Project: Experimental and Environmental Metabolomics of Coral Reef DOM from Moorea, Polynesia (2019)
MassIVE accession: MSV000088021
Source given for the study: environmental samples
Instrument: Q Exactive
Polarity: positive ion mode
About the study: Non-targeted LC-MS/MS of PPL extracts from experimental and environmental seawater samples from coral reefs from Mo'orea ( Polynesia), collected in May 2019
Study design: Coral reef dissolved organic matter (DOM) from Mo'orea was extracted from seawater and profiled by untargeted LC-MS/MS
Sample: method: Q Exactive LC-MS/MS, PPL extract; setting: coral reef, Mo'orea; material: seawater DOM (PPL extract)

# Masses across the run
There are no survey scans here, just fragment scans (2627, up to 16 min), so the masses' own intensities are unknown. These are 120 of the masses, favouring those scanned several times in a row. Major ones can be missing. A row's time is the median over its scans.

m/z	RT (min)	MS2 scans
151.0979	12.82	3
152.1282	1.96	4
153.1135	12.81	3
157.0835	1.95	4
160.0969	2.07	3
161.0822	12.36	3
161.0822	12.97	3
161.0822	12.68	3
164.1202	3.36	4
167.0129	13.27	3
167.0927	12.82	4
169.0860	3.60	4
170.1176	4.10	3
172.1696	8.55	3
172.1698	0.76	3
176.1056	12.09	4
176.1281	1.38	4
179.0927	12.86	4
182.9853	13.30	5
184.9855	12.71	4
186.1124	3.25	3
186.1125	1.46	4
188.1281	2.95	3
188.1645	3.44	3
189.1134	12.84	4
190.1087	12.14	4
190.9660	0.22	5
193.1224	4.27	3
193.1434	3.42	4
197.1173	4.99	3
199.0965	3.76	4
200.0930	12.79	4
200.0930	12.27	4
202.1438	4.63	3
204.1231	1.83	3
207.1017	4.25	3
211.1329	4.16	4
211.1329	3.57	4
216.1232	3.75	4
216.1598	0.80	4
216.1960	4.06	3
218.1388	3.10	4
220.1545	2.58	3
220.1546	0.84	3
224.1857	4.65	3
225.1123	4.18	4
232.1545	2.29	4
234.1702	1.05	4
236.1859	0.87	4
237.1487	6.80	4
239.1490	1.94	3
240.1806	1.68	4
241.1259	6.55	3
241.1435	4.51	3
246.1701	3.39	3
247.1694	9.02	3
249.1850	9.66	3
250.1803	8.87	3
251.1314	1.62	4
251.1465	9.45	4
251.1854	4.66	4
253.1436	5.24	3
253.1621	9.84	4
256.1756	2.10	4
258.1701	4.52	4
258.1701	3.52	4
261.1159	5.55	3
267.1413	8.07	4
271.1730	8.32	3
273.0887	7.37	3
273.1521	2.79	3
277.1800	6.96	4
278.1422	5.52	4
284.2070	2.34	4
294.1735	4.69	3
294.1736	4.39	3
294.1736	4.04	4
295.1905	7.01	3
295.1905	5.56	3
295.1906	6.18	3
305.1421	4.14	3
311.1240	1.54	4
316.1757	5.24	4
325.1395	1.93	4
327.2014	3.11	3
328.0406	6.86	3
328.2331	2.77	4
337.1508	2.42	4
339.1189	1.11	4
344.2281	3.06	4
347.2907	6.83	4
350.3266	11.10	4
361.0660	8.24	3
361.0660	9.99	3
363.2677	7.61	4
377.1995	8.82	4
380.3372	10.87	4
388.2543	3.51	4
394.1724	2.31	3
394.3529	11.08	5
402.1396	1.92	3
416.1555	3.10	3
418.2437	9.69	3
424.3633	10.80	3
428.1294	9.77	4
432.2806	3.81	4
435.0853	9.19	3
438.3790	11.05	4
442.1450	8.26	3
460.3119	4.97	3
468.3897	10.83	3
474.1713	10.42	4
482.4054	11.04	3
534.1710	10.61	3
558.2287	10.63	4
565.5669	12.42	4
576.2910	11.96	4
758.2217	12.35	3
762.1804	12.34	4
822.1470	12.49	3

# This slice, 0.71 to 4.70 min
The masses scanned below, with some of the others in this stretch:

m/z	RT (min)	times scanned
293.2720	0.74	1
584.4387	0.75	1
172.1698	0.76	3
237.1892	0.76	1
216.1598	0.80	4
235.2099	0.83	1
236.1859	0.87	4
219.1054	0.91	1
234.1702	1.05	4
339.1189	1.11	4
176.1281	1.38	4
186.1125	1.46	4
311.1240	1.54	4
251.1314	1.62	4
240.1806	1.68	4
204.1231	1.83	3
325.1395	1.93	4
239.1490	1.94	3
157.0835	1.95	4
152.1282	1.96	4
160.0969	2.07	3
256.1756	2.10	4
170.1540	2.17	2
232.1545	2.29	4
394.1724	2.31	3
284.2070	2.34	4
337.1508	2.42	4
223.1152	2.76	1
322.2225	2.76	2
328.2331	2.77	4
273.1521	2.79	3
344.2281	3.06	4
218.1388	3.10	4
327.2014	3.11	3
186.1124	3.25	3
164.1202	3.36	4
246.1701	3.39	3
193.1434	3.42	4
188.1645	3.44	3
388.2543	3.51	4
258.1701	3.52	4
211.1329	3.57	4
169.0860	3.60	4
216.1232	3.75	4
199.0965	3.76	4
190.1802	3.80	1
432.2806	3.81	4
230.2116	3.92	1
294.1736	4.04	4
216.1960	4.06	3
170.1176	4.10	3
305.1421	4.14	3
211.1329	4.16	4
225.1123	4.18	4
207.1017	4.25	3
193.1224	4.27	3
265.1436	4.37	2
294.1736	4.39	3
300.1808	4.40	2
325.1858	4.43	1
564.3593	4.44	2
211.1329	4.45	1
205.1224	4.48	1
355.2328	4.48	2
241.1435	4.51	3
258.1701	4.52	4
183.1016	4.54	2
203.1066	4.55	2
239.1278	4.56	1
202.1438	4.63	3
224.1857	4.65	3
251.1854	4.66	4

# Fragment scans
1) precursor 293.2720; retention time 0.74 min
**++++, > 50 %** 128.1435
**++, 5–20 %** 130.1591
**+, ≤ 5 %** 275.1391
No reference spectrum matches. Formula: undetermined. Low-mass fragments fit 130.1591 C8H20N+, 128.1435 C8H18N+.

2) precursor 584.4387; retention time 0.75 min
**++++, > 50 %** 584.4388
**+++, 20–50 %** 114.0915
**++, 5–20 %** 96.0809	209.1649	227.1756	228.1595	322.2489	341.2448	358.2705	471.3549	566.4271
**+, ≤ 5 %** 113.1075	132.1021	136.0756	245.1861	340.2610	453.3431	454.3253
[M+H]+ of C30H57N5O6, probably NCCCCCC(=O)NCCCCCC(=O)NCCCCCC(=O)NCCCCCC(=O)NCCCCCC(=O)O. Class: Fatty Acyls.
Candidates for C30H57N5O6 [M+H]+, with the chance of each: NCCCCCC(=O)NCCCCCC(=O)NCCCCCC(=O)NCCCCCC(=O)NCCCCCC(=O)O: 79% | none of these: 21%
Fragment ions: 584.4388: C30H58N5O6+ precursor | 566.4271: C30H56N5O5+ (H2O lost) | 471.3549: C24H47N4O5+ (C6H11NO lost) | 453.3431: C24H45N4O4+ (C6H13NO2 lost) | 358.2705: C18H36N3O4+ | 322.2489: C18H32N3O2+ | 245.1861: C12H25N2O3+ | 228.1595: C12H22NO3+ | 227.1756: C12H23N2O2+ | 209.1649: C12H21N2O+ | 136.0756: C8H10NO+ | 132.1021: C6H14NO2+ | 114.0915: C6H12NO+ | 113.1075: C6H13N2+ | 96.0809: C6H10N+

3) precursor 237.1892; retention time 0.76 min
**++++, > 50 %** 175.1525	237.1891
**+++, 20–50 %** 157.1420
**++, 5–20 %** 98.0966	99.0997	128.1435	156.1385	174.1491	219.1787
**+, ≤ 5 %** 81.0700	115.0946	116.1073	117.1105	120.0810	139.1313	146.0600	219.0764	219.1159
Ion formula C11H26NO4+; adduct and structure open. What was isolated is the M+1 isotope of that ion.

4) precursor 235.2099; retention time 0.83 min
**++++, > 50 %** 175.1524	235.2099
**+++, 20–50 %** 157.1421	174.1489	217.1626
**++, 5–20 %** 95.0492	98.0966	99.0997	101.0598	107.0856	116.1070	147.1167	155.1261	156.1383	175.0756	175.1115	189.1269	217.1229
Ion formula C12H28NO3+; adduct and structure open. What was isolated is the M+1 isotope of that ion.

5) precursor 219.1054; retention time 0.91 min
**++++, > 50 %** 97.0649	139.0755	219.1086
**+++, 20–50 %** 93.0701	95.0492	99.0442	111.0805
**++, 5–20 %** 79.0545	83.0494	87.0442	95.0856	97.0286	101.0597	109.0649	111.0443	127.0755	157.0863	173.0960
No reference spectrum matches. Formula: undetermined. Low-mass fragments fit 157.0863 C8H13O3+, 127.0755 C7H11O2+, 111.0805 C7H11O+, 101.0597 C5H9O2+, 99.0442 C5H7O2+, 97.0649 C6H9O+, 95.0856 C7H11+, 87.0442 C4H7O2+, 83.0494 C5H7O+.

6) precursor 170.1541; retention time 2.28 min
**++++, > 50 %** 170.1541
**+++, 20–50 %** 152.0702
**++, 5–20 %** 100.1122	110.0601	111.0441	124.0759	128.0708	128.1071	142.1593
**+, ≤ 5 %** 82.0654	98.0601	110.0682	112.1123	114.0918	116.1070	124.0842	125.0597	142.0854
Ion formula C10H20NO+; adduct and structure open. Possibly formed in the source.

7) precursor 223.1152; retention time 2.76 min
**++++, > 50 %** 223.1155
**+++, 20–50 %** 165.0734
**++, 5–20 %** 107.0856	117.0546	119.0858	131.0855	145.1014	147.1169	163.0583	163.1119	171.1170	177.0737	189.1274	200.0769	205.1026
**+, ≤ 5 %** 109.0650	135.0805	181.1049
Ion formula probably C13H19OS+.
Fragment ions: 223.1155: C13H19OS+ precursor | 189.1274: C13H17O+ (H2S lost) | 181.1049: C11H17S+ (C2H2O lost) | 177.0737: C11H13S+ (C2H6O lost) | 171.1170: C13H15+ | 165.0734: C10H13S+ (C3H6O lost) | 163.1119: C11H15O+ (C2H4S lost) | 163.0583: C10H11S+ (C3H8O lost) | 147.1169: C11H15+ (C2H4OS lost) | 145.1014: C11H13+ (C2H6OS lost) | 135.0805: C9H11O+ (C4H8S lost) | 131.0855: C10H11+ (C3H8OS lost) | 119.0858: C9H11+ (C4H8OS lost) | 109.0650: C7H9O+ (C6H10S lost) | 107.0856: C8H11+ (C5H8OS lost)

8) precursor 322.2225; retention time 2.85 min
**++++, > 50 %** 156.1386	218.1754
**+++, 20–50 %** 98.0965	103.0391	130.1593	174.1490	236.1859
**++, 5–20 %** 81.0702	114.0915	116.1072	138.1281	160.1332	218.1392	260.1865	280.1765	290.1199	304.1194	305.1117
C15H32NO6+; most likely C15H31NO6 as [M+H]+. No structure assigned.
Fragment ions: 280.1765: C12H26NO6+ (C3H6 lost) | 260.1865: C13H26NO4+ (C2H6O2 lost) | 236.1859: C11H26NO4+ (C4H6O2 lost) | 218.1754: C11H24NO3+ (C4H8O3 lost) | 218.1392: C10H20NO4+ (C5H12O2 lost) | 174.1490: C9H20NO2+ (C6H12O4 lost) | 160.1332: C8H18NO2+ (C7H14O4 lost) | 156.1386: C9H18NO+ (C6H14O5 lost) | 138.1281: C9H16N+ | 130.1593: C8H20N+ (C7H12O6 lost) | 116.1072: C6H14NO+ | 114.0915: C6H12NO+ | 103.0391: C4H7O3+ | 98.0965: C6H12N+ | 81.0702: C6H9+

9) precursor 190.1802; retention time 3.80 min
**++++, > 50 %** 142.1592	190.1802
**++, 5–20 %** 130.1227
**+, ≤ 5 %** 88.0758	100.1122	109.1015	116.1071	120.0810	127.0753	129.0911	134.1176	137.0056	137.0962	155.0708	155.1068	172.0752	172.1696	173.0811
C10H24NO2+; most likely C10H23NO2 as [M+H]+. No structure assigned. Class: Organonitrogen compounds.
Candidates for C10H23NO2 [M+H]+, with the chance of each: N-butyl-N-(2-hydroxyethyl)butan-1-amine oxide, CCCC[N+]([O-])(CCO)CCCC (in silico): 8% | 2-(dibutylamino)ethane-1,1-diol, CCCCN(CCCC)CC(O)O: 4% | none of these: 88%
Fragment ions: 190.1802: C10H24NO2+ precursor | 172.1696: C10H22NO+ (H2O lost) | 142.1592: C9H20N+ (CH4O2 lost) | 130.1227: C7H16NO+ (C3H8O lost) | 116.1071: C6H14NO+ (C4H10O lost) | 100.1122: C6H14N+ (C4H10O2 lost) | 88.0758: C4H10NO+ (C6H14O lost)

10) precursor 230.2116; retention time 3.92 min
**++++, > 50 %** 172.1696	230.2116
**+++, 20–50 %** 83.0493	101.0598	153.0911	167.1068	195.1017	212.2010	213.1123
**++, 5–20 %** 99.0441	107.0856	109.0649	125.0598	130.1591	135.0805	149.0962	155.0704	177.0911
C13H28NO2+; most likely C13H27NO2 as [M+H]+. No structure assigned.

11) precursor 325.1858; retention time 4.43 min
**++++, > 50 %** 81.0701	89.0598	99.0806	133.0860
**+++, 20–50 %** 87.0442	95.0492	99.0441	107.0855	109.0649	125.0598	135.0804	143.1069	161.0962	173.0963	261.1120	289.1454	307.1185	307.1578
C14H29O8+; most likely C14H28O8 as [M+H]+. No structure assigned.
Fragment ions: 173.0963: C12H13O+ | 161.0962: C11H13O+ | 143.1069: C8H15O2+ (C6H14O6 lost) | 135.0804: C9H11O+ | 133.0860: C6H13O3+ (C8H16O5 lost) | 125.0598: C7H9O2+ | 109.0649: C7H9O+ | 107.0855: C8H11+ | 99.0806: C6H11O+ | 99.0441: C5H7O2+ | 95.0492: C6H7O+ | 89.0598: C4H9O2+ | 87.0442: C4H7O2+ | 81.0701: C6H9+

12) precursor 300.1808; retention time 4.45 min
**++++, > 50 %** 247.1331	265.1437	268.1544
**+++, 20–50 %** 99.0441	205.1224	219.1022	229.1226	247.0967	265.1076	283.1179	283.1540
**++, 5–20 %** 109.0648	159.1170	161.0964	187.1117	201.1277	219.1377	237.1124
Ion formula C15H26NO5+; adduct and structure open.
Fragment ions: 283.1540: C15H23O5+ (NH3 lost) | 268.1544: C14H22NO4+ (CH4O lost) | 265.1437: C15H21O4+ (H2O + NH3 lost) | 247.1331: C15H19O3+ (2 H2O + NH3 lost) | 237.1124: C13H17O4+ | 229.1226: C15H17O2+ | 219.1377: C14H19O2+ | 219.1022: C13H15O3+ | 205.1224: C13H17O2+ | 201.1277: C14H17O+ | 187.1117: C13H15O+ | 161.0964: C11H13O+ | 159.1170: C12H15+ | 109.0648: C7H9O+ (C8H17NO4 lost) | 99.0441: C5H7O2+

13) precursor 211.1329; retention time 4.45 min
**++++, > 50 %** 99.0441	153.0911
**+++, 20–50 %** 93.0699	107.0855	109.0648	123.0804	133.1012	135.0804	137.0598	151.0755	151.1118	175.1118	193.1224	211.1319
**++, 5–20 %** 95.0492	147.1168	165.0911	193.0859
C12H19O3+; most likely C12H18O3 as [M+H]+. No structure assigned.
Fragment ions: 211.1319: C12H19O3+ precursor | 193.1224: C12H17O2+ (H2O lost) | 175.1118: C12H15O+ (2 H2O lost) | 165.0911: C10H13O2+ (C2H6O lost) | 153.0911: C9H13O2+ (C3H6O lost) | 151.1118: C10H15O+ (C2H4O2 lost) | 151.0755: C9H11O2+ (C3H8O lost) | 147.1168: C11H15+ (CH2O2 + H2O lost) | 137.0598: C8H9O2+ (C4H10O lost) | 135.0804: C9H11O+ (C3H8O2 lost) | 133.1012: C10H13+ (C2H6O3 lost) | 109.0648: C7H9O+ (C5H10O2 lost) | 107.0855: C8H11+ (C4H8O3 lost) | 99.0441: C5H7O2+ (C7H12O lost) | 95.0492: C6H7O+ (C6H12O2 lost) | 93.0699: C7H9+ (C5H10O3 lost)

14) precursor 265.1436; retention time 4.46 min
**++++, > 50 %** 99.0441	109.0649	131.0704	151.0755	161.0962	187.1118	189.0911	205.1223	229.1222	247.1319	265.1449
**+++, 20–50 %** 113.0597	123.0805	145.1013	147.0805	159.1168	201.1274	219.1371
Ion formula C15H21O4+; adduct and structure open.
Fragment ions: 265.1449: C15H21O4+ precursor | 229.1222: C15H17O2+ (2 H2O lost) | 219.1371: C14H19O2+ (CH2O2 lost) | 205.1223: C13H17O2+ (C2H4O2 lost) | 201.1274: C14H17O+ (CH2O2 + H2O lost) | 189.0911: C12H13O2+ (C3H8O2 lost) | 187.1118: C13H15O+ (C2H6O3 lost) | 161.0962: C11H13O+ (C4H8O3 lost) | 159.1168: C12H15+ (C3H6O4 lost) | 151.0755: C9H11O2+ (C6H10O2 lost) | 147.0805: C10H11O+ (C5H10O3 lost) | 145.1013: C11H13+ (C4H8O4 lost) | 131.0704: C6H11O3+ (C9H10O lost) | 113.0597: C6H9O2+ (C9H12O2 lost) | 109.0649: C7H9O+ (C8H12O3 lost) | 99.0441: C5H7O2+ (C10H14O2 lost)

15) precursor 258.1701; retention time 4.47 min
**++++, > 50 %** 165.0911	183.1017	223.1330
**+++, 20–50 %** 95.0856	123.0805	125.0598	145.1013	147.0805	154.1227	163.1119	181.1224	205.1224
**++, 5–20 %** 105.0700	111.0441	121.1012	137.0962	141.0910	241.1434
Ion formula C13H24NO4+; adduct and structure open.
Fragment ions: 241.1434: C13H21O4+ (NH3 lost) | 223.1330: C13H19O3+ (H2O + NH3 lost) | 205.1224: C13H17O2+ (2 H2O + NH3 lost) | 183.1017: C10H15O3+ (C3H9NO lost) | 181.1224: C11H17O2+ (C2H7NO2 lost) | 165.0911: C10H13O2+ | 163.1119: C11H15O+ | 154.1227: C9H16NO+ (C4H8O3 lost) | 147.0805: C10H11O+ | 145.1013: C11H13+ | 141.0910: C8H13O2+ (C5H11NO2 lost) | 137.0962: C9H13O+ (C4H11NO3 lost) | 125.0598: C7H9O2+ (C6H15NO2 lost) | 111.0441: C6H7O2+ (C7H17NO2 lost) | 105.0700: C8H9+ | 95.0856: C7H11+ (C6H13NO4 lost)

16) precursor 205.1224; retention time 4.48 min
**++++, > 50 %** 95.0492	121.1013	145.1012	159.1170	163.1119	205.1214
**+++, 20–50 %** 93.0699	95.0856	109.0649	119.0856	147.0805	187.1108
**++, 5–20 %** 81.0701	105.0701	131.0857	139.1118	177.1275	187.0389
Ion formula C13H17O2+; adduct and structure open.
Fragment ions: 205.1214: C13H17O2+ precursor | 177.1275: C12H17O+ (CO lost) | 163.1119: C11H15O+ (C2H2O lost) | 159.1170: C12H15+ (CH2O2 lost) | 147.0805: C10H11O+ (C3H6O lost) | 145.1012: C11H13+ (C2H4O2 lost) | 139.1118: C9H15O+ (C4H2O lost) | 131.0857: C10H11+ (C3H6O2 lost) | 119.0856: C9H11+ (C4H6O2 lost) | 109.0649: C7H9O+ (C6H8O lost) | 105.0701: C8H9+ (C5H8O2 lost) | 95.0856: C7H11+ (C6H6O2 lost) | 95.0492: C6H7O+ (C7H10O lost) | 93.0699: C7H9+ (C6H8O2 lost) | 81.0701: C6H9+ (C7H8O2 lost)

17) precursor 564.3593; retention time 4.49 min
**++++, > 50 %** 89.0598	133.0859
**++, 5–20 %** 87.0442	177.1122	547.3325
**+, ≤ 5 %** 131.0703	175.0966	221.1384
dodecaethylene glycol, C24H50O13, [M+NH4]+, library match (level 2). SMILES OCCOCCOCCOCCOCCOCCOCCOCCOCCOCCOCCOCCO. Compound class: Organooxygen compounds.
Fragment ions: 547.3325: C24H51O13+ (NH3 lost) | 221.1384: C10H21O5+ | 177.1122: C8H17O4+ | 175.0966: C8H15O4+ | 133.0859: C6H13O3+ | 131.0703: C6H11O3+ | 89.0598: C4H9O2+ | 87.0442: C4H7O2+

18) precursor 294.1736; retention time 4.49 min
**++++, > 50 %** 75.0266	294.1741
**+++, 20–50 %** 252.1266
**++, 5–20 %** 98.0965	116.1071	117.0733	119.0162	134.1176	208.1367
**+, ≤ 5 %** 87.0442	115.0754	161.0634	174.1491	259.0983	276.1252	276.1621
Ion formula probably C13H28NO4S+.
Fragment ions: 294.1741: C13H28NO4S+ precursor | 252.1266: C10H22NO4S+ (C3H6 lost) | 208.1367: C9H22NO2S+ (C4H6O2 lost) | 174.1491: C9H20NO2+ (C4H8O2S lost) | 134.1176: C6H16NO2+ (C7H12O2S lost) | 119.0162: C4H7O2S+ (C9H21NO2 lost) | 117.0733: C6H13S+ (C7H15NO4 lost) | 116.1071: C6H14NO+ (C7H14O3S lost) | 98.0965: C6H12N+ (C7H16O4S lost) | 87.0442: C4H7O2+ | 75.0266: C3H7S+

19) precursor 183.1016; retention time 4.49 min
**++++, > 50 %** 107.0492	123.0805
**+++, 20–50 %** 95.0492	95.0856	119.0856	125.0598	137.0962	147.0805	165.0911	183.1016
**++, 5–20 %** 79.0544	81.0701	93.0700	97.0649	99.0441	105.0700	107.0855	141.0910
Ion formula C10H15O3+; adduct and structure open.
Fragment ions: 183.1016: C10H15O3+ precursor | 165.0911: C10H13O2+ (H2O lost) | 147.0805: C10H11O+ (2 H2O lost) | 141.0910: C8H13O2+ (C2H2O lost) | 137.0962: C9H13O+ (CH2O2 lost) | 125.0598: C7H9O2+ (C3H6O lost) | 119.0856: C9H11+ (CH2O2 + H2O lost) | 107.0855: C8H11+ (C2H4O3 lost) | 107.0492: C7H7O+ (C3H8O2 lost) | 105.0700: C8H9+ (C2H6O3 lost) | 99.0441: C5H7O2+ (C5H8O lost) | 97.0649: C6H9O+ (C4H6O2 lost) | 95.0856: C7H11+ (C3H4O3 lost) | 95.0492: C6H7O+ (C4H8O2 lost) | 93.0700: C7H9+ (C3H6O3 lost) | 81.0701: C6H9+ (C4H6O3 lost) | 79.0544: C6H7+ (C4H8O3 lost)

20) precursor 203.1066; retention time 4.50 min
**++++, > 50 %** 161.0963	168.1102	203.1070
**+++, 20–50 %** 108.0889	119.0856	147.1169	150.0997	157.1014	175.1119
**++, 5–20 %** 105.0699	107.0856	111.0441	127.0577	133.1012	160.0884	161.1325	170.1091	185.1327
Ion formula probably C13H15O2+.
Fragment ions: 203.1070: C13H15O2+ precursor | 175.1119: C12H15O+ (CO lost) | 161.0963: C11H13O+ (C2H2O lost) | 160.0884: C11H12O+• | 157.1014: C12H13+ (CH2O2 lost) | 147.1169: C11H15+ (C2O2 lost) | 133.1012: C10H13+ (C3H2O2 lost) | 119.0856: C9H11+ (C4H4O2 lost) | 111.0441: C6H7O2+ (C7H8 lost) | 107.0856: C8H11+ (C5H4O2 lost) | 105.0699: C8H9+ (C5H6O2 lost)

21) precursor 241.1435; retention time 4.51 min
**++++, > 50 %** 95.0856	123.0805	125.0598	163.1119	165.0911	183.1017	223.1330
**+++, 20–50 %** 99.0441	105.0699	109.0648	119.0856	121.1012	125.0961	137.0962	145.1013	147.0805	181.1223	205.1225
C13H21O4+; most likely C13H20O4 as [M+H]+. No structure assigned.
Candidates for C13H20O4 [M+H]+, with the chance of each: CC(=O)CC1CCC2OC3CC2(COC3C)O1: 14% | none of these: 86%
Fragment ions: 223.1330: C13H19O3+ (H2O lost) | 205.1225: C13H17O2+ (2 H2O lost) | 183.1017: C10H15O3+ (C3H6O lost) | 181.1223: C11H17O2+ (C2H4O2 lost) | 165.0911: C10H13O2+ (C3H8O2 lost) | 163.1119: C11H15O+ (C2H6O3 lost) | 147.0805: C10H11O+ | 145.1013: C11H13+ | 137.0962: C9H13O+ (C4H8O3 lost) | 125.0961: C8H13O+ (C5H8O3 lost) | 125.0598: C7H9O2+ (C6H12O2 lost) | 119.0856: C9H11+ (C4H10O4 lost) | 109.0648: C7H9O+ (C6H12O3 lost) | 105.0699: C8H9+ (C5H12O4 lost) | 99.0441: C5H7O2+ (C8H14O2 lost) | 95.0856: C7H11+ (C6H10O4 lost)

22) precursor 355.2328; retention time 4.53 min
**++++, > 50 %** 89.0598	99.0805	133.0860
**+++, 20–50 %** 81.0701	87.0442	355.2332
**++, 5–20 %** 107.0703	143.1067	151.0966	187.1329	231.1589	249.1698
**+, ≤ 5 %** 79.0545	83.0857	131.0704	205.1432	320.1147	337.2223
C16H35O8+; most likely C16H34O8 as [M+H]+. No structure assigned. Class: Organooxygen compounds.
Candidates for C16H34O8 [M+H]+, with the chance of each: CCC(CO)(COCCOCCO)COCCOCCOCCO (in silico): 15% | none of these: 85%
Fragment ions: 355.2332: C16H35O8+ precursor | 337.2223: C16H33O7+ (H2O lost) | 249.1698: C12H25O5+ (C4H10O3 lost) | 187.1329: C10H19O3+ | 151.0966: C6H15O4+ | 143.1067: C8H15O2+ | 133.0860: C6H13O3+ | 107.0703: C4H11O3+ | 99.0805: C6H11O+ | 89.0598: C4H9O2+ | 87.0442: C4H7O2+ | 83.0857: C6H11+ | 81.0701: C6H9+

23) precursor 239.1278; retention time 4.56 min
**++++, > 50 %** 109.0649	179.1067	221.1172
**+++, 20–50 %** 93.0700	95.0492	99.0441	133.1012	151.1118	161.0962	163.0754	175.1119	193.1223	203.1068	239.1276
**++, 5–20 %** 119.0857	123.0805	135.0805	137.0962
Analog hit: artemisinin | CC1CCC2C(C)C(=O)OC3OC4(C)CCC1C32OO4 | [M+H-H2O]+ | delta -26.0157 | -C2H2. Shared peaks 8, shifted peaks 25. That gives C13H19O4+. The scaffold is a hypothesis.
Fragment ions: 239.1276: C13H19O4+ precursor | 221.1172: C13H17O3+ (H2O lost) | 203.1068: C13H15O2+ (2 H2O lost) | 193.1223: C12H17O2+ (CH2O2 lost) | 179.1067: C11H15O2+ (C2H4O2 lost) | 175.1119: C12H15O+ (CH2O2 + H2O lost) | 163.0754: C10H11O2+ (C3H8O2 lost) | 161.0962: C11H13O+ (C2H6O3 lost) | 151.1118: C10H15O+ (C3H4O3 lost) | 137.0962: C9H13O+ (C4H6O3 lost) | 135.0805: C9H11O+ (C4H8O3 lost) | 133.1012: C10H13+ (C3H6O4 lost) | 119.0857: C9H11+ (C4H8O4 lost) | 109.0649: C7H9O+ (C6H10O3 lost) | 99.0441: C5H7O2+ (C8H12O2 lost) | 95.0492: C6H7O+ (C7H12O3 lost) | 93.0700: C7H9+ (C6H10O4 lost)

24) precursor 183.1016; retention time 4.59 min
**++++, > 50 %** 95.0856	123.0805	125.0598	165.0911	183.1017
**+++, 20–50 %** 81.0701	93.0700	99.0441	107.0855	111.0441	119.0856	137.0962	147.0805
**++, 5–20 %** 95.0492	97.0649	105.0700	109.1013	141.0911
Ion formula C10H15O3+; adduct and structure open.
Fragment ions: 183.1017: C10H15O3+ precursor | 165.0911: C10H13O2+ (H2O lost) | 147.0805: C10H11O+ (2 H2O lost) | 141.0911: C8H13O2+ (C2H2O lost) | 137.0962: C9H13O+ (CH2O2 lost) | 125.0598: C7H9O2+ (C3H6O lost) | 119.0856: C9H11+ (CH2O2 + H2O lost) | 111.0441: C6H7O2+ (C4H8O lost) | 109.1013: C8H13+ (C2H2O3 lost) | 107.0855: C8H11+ (C2H4O3 lost) | 105.0700: C8H9+ (C2H6O3 lost) | 99.0441: C5H7O2+ (C5H8O lost) | 97.0649: C6H9O+ (C4H6O2 lost) | 95.0856: C7H11+ (C3H4O3 lost) | 95.0492: C6H7O+ (C4H8O2 lost) | 93.0700: C7H9+ (C3H6O3 lost) | 81.0701: C6H9+ (C4H6O3 lost)

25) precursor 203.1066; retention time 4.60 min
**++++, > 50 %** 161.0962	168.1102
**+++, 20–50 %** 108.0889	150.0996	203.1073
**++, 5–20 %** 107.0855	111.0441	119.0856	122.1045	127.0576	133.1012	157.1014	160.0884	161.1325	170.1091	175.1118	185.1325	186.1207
Ion formula probably C13H15O2+. Some main peaks are unassigned, so the spectrum may be mixed.

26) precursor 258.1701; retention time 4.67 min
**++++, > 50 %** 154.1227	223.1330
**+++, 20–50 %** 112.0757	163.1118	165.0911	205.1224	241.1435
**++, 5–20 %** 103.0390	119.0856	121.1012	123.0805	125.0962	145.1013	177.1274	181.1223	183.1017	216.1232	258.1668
Comes out with scan 21, and together they fit one molecule, C13H20O4, as [M+H]+ there and [M+NH4]+ here. So this ion is probably C13H24NO4+.
Fragment ions: 241.1435: C13H21O4+ (NH3 lost) | 223.1330: C13H19O3+ (H2O + NH3 lost) | 216.1232: C10H18NO4+ (C3H6 lost) | 205.1224: C13H17O2+ (2 H2O + NH3 lost) | 183.1017: C10H15O3+ (C3H9NO lost) | 181.1223: C11H17O2+ (C2H7NO2 lost) | 177.1274: C12H17O+ | 165.0911: C10H13O2+ | 163.1118: C11H15O+ | 154.1227: C9H16NO+ (C4H8O3 lost) | 145.1013: C11H13+ | 125.0962: C8H13O+ (C5H11NO3 lost) | 119.0856: C9H11+ | 103.0390: C4H7O3+ (C9H17NO lost)

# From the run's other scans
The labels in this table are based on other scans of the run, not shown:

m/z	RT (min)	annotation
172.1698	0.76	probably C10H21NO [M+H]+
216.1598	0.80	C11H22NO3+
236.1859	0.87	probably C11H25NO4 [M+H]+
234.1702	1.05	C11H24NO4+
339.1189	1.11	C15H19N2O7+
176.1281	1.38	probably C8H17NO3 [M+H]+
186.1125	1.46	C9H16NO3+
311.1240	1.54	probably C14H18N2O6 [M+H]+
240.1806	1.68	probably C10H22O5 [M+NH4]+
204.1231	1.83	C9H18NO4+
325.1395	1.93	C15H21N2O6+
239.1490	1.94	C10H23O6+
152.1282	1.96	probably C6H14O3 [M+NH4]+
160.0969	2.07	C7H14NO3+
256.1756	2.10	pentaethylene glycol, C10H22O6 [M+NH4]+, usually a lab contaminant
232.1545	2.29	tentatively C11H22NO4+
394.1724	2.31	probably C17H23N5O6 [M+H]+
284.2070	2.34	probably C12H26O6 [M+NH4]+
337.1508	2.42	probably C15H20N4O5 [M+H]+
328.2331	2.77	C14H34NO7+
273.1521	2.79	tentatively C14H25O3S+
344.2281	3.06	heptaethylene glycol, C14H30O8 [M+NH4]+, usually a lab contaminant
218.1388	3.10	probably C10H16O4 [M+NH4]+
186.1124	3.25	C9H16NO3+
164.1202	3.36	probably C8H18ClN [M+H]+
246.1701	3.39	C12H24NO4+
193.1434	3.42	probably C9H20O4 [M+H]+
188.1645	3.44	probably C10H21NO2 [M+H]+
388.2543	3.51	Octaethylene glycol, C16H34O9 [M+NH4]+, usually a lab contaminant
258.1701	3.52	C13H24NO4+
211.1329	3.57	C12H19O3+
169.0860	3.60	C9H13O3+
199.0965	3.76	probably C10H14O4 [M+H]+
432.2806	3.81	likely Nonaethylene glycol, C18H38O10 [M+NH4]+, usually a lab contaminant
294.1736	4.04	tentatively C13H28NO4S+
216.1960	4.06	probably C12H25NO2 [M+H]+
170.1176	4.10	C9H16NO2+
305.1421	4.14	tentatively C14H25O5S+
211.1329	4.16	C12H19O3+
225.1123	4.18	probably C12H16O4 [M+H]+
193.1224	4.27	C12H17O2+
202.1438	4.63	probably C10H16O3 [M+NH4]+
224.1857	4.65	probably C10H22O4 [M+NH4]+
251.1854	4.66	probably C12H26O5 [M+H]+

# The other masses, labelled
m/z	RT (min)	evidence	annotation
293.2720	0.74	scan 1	unlabelled
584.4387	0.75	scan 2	likely NCCCCCC(=O)NCCCCCC(=O)NCCCCCC(=O)NCCCCCC(=O)NCCCCCC(=O)O, C30H57N5O6 [M+H]+, usually a lab contaminant
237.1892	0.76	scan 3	perhaps an isotope peak of C11H26NO4+
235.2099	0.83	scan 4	perhaps an isotope peak of C12H28NO3+
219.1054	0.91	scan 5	unlabelled
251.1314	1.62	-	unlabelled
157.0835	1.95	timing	probably [M+Na]+ of the molecule that gives 152.1282 (C6H14O3)
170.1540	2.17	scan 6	probably C10H20NO+
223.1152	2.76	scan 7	tentatively C13H19OS+
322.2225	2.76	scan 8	probably C15H31NO6 [M+H]+
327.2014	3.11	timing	probably [M+H]+ of the molecule that gives 344.2281 (heptaethylene glycol), usually a lab contaminant
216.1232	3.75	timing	probably [M+NH4]+ of the molecule that gives 199.0965 (C10H14O4)
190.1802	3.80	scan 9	probably C10H23NO2 [M+H]+
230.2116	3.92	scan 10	probably C13H27NO2 [M+H]+
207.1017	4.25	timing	probably [M+H-H2O]+ of the molecule that gives 225.1123 (C12H16O4)
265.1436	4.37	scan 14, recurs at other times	C15H21O4+ (perhaps background, or a peak's tail)
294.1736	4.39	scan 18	tentatively C13H28NO4S+
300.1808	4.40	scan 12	C15H26NO5+
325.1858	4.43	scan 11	probably C14H28O8 [M+H]+
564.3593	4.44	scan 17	putatively dodecaethylene glycol, C24H50O13 [M+NH4]+, usually a lab contaminant
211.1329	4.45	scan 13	probably C12H18O3 [M+H]+
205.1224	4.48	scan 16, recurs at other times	C13H17O2+ (perhaps background, or a peak's tail)
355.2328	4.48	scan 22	probably C16H34O8 [M+H]+, in a PEG-type series, so probably a contaminant
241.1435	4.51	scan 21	probably C13H20O4 [M+H]+
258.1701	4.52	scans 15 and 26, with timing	probably [M+NH4]+ of the molecule that gives 241.1435 (C13H20O4)
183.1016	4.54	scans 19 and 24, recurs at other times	C10H15O3+ (perhaps background, or a peak's tail)
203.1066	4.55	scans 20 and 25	tentatively C13H15O2+
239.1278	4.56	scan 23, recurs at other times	C13H19O4+ (perhaps background, or a peak's tail)

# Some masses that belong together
- At 1.96 min, 2 masses probably come from one molecule, C6H14O3: 152.1282 [M+NH4]+ and 157.0835 [M+Na]+.
- At 3.06 min, 2 masses probably come from one molecule, heptaethylene glycol (C14H30O8), usually a lab contaminant: 344.2281 [M+NH4]+ and 327.2014 [M+H]+.
- At 3.76 min, 2 masses probably come from one molecule, C10H14O4: 199.0965 [M+H]+ and 216.1232 [M+NH4]+.
- At 4.18 min, 2 masses probably come from one molecule, C12H16O4: 225.1123 [M+H]+ and 207.1017 [M+H-H2O]+.
- At 4.51 min, 2 masses probably come from one molecule, C13H20O4: 241.1435 [M+H]+ and 258.1701 [M+NH4]+.